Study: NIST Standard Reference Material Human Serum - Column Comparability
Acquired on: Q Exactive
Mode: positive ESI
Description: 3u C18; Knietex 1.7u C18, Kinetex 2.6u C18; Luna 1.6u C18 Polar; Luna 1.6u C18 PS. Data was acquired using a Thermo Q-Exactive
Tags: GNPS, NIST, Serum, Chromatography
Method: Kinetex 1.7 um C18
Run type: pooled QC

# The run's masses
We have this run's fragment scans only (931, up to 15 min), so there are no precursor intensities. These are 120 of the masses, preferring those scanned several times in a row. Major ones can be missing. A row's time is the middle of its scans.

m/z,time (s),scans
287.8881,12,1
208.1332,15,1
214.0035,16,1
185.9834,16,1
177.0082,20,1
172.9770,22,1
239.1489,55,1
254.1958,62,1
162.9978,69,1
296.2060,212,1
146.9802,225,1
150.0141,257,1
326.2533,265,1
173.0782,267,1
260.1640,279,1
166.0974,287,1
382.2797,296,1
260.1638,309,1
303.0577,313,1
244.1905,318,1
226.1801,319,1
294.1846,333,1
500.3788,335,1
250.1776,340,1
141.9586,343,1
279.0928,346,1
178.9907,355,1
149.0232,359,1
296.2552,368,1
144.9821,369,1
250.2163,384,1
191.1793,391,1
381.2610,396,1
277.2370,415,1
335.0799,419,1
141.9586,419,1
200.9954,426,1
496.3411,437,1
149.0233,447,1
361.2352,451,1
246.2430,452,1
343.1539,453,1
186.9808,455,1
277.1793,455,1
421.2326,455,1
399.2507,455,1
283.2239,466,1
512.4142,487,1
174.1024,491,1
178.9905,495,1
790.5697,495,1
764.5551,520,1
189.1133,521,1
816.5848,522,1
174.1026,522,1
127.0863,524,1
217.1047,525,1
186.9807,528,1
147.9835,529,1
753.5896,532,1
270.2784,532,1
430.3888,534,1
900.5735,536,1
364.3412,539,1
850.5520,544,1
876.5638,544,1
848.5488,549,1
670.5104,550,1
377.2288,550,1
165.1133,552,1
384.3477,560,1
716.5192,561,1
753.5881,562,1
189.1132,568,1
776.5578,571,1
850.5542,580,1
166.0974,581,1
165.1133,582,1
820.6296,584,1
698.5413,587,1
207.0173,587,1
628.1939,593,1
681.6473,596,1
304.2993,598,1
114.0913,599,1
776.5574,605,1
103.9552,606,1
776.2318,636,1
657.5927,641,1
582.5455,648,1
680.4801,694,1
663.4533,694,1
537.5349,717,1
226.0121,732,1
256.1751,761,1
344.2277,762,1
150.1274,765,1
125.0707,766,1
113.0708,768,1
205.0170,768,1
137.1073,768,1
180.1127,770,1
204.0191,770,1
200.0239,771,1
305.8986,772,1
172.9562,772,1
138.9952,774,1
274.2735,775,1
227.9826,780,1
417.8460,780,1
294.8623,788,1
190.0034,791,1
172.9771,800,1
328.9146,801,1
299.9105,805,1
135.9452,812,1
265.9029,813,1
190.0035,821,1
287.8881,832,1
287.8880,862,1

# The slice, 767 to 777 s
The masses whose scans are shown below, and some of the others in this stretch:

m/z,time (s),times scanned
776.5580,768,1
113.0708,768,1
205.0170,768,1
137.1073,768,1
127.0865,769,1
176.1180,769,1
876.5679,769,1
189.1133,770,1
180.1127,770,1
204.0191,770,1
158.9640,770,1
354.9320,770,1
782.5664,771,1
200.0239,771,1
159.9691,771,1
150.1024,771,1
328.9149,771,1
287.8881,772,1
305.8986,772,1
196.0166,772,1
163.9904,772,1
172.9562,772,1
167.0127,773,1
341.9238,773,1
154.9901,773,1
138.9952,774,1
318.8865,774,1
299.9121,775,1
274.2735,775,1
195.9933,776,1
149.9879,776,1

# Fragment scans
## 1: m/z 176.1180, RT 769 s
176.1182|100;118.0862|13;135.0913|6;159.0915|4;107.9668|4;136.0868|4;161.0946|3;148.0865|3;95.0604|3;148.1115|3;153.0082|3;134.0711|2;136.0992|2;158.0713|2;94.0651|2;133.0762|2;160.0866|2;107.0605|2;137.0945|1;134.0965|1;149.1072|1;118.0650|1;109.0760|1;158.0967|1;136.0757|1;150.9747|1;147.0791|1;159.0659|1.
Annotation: Ion formula probably C10H14N3+.
Fragment ions: m/z 94.0651 C6H8N+ loss of C4H6N2 | m/z 95.0604 C5H7N2+ loss of C5H7N | m/z 107.0605 C6H7N2+ loss of C4H7N | m/z 109.0760 C6H9N2+ loss of C4H5N | m/z 118.0650 C8H8N+ loss of C2H6N2 | m/z 133.0762 C8H9N2+ loss of C2H5N | m/z 134.0711 C7H8N3+ loss of C3H6 | m/z 134.0965 C9H12N+ loss of CH2N2 | m/z 135.0913 C8H11N2+ loss of C2H3N | m/z 136.0868 C7H10N3+ loss of C3H4 | m/z 136.0992 C8H12N2+• | m/z 137.0945 C7H11N3+• | m/z 148.0865 C8H10N3+ loss of C2H4 | m/z 149.1072 C9H13N2+ loss of HCN | m/z 159.0915 C10H11N2+ loss of NH3 | m/z 160.0866 C9H10N3+ loss of CH4 | m/z 161.0946 C9H11N3+• | m/z 176.1182 C10H14N3+ precursor

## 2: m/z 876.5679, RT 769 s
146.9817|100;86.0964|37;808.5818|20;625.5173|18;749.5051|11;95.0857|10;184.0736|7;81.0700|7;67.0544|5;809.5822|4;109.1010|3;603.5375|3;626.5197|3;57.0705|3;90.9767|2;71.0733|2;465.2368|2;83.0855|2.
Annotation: Not annotated.

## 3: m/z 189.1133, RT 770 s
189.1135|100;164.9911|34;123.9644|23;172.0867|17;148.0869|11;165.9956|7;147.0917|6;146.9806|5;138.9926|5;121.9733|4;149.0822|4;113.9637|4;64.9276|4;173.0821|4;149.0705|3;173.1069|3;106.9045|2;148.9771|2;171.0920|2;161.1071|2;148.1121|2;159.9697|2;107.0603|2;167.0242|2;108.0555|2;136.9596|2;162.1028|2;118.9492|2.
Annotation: Ion formula C10H13N4+; adduct and structure open. A better scan would help confirm this.

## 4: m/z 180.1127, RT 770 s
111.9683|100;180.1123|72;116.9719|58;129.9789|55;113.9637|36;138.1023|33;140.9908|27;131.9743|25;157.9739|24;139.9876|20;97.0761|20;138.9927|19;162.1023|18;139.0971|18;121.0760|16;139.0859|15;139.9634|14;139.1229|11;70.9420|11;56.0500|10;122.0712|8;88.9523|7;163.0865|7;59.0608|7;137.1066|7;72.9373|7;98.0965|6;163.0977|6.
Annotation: Ion formula C9H14N3O+; adduct and structure open. A better scan would help confirm this. Some main peaks are unassigned, so the spectrum may be mixed.

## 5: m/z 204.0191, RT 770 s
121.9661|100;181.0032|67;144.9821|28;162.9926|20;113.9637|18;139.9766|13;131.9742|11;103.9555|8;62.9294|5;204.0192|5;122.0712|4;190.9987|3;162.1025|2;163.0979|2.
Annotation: Likely metal adduct ion.

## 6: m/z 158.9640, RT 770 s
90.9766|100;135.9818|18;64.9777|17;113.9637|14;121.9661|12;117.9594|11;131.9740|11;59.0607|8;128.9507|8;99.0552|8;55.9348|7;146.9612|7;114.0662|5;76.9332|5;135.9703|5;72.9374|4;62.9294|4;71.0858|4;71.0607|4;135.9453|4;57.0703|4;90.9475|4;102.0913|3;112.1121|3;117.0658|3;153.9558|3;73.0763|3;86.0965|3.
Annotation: Likely salt cluster ion.

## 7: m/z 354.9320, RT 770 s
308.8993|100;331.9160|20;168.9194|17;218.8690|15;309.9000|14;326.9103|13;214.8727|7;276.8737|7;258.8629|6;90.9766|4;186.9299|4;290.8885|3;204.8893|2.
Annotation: Likely inorganic or metal-containing ion.

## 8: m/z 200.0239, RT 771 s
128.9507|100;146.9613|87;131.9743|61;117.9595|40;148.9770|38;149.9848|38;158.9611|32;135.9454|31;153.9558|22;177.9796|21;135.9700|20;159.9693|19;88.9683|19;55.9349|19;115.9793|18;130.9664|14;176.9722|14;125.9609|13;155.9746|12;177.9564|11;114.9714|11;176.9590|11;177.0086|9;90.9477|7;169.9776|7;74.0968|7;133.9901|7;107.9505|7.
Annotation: Likely inorganic or metal-containing ion.

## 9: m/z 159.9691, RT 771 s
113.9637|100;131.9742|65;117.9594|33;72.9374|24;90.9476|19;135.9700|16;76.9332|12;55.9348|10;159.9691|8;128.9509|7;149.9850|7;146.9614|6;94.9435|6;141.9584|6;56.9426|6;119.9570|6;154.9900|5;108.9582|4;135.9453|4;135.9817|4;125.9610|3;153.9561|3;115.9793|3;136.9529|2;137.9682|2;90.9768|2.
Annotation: Likely inorganic or metal-containing ion.

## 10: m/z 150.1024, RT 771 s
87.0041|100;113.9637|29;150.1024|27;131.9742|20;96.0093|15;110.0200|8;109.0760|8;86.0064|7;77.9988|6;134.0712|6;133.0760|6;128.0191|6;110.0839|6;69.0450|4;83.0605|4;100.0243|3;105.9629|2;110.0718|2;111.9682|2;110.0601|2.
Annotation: Ion formula C8H12N3+; adduct and structure open. A better scan would help confirm this. Some main peaks are unassigned, so the spectrum may be mixed.

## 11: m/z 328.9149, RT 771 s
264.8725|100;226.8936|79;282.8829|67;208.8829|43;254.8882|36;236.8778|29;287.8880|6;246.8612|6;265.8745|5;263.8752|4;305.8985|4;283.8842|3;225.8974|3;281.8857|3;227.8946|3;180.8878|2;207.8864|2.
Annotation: Likely inorganic or metal-containing ion.

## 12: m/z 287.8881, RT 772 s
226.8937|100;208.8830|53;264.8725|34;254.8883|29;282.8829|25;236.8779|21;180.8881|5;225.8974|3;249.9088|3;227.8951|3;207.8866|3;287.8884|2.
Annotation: Likely inorganic or metal-containing ion.

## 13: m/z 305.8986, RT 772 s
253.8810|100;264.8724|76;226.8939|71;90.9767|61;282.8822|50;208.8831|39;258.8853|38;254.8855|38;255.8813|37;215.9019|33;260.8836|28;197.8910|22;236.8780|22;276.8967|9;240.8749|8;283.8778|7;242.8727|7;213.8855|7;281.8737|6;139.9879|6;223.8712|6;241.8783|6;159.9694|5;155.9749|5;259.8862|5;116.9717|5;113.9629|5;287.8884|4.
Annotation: Likely inorganic or metal-containing ion.

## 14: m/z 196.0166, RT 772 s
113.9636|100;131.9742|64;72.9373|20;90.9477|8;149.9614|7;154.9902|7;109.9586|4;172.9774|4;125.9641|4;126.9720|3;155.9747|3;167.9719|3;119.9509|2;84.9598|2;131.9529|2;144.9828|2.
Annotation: Likely inorganic or metal-containing ion.

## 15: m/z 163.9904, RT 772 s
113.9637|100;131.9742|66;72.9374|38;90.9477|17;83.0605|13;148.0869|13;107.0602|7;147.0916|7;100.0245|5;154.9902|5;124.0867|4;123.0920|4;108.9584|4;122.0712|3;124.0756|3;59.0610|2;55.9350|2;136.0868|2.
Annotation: Likely inorganic or metal-containing ion.

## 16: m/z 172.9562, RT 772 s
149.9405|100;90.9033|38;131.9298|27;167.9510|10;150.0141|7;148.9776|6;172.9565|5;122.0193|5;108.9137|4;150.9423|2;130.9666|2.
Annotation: Likely inorganic or metal-containing ion.

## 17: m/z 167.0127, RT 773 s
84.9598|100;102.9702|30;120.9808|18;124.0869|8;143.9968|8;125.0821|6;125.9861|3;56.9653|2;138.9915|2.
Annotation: Likely inorganic or metal-containing ion.

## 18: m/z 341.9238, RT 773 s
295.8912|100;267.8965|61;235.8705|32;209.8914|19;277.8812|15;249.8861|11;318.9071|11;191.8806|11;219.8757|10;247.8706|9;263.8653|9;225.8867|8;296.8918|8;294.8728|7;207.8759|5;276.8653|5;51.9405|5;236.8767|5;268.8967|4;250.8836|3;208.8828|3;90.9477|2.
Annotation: Likely inorganic or metal-containing ion.

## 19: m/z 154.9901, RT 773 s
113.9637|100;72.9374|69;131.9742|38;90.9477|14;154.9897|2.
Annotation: Likely inorganic or metal-containing ion.

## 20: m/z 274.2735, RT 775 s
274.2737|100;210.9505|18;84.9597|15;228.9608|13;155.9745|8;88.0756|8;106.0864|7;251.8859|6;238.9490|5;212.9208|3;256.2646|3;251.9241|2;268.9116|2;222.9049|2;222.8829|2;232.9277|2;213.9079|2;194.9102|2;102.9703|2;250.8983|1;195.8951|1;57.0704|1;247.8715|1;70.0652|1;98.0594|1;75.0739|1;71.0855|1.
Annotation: Ion formula probably C16H36NO2+.

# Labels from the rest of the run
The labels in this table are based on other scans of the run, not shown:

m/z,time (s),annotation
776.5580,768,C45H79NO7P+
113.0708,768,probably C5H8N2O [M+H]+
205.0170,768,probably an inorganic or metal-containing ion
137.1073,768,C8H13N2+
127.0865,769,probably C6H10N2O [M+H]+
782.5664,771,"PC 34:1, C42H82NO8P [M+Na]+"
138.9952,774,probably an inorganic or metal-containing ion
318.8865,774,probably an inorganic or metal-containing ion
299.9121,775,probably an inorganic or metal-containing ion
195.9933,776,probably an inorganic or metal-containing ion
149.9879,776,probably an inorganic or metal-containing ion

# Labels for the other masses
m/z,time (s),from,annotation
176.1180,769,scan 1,tentatively C10H14N3+
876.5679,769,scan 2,no label
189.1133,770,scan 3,probably C10H13N4+
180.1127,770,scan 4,probably C9H14N3O+ (the spectrum may be mixed)
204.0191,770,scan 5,probably a metal adduct ion
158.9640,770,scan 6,probably a salt cluster ion
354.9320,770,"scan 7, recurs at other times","probably an inorganic or metal-containing ion (perhaps background, or a peak's tail)"
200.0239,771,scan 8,probably an inorganic or metal-containing ion
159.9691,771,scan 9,probably an inorganic or metal-containing ion
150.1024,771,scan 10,probably C8H12N3+ (the spectrum may be mixed)
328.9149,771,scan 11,probably an inorganic or metal-containing ion
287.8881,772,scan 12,probably an inorganic or metal-containing ion
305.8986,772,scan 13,probably an inorganic or metal-containing ion
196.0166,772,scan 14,probably an inorganic or metal-containing ion
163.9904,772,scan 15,probably an inorganic or metal-containing ion
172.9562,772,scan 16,probably an inorganic or metal-containing ion
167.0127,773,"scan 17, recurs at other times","probably an inorganic or metal-containing ion (perhaps background, or a peak's tail)"
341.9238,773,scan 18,probably an inorganic or metal-containing ion
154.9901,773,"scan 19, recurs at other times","probably an inorganic or metal-containing ion (perhaps background, or a peak's tail)"
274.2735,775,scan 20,tentatively C16H36NO2+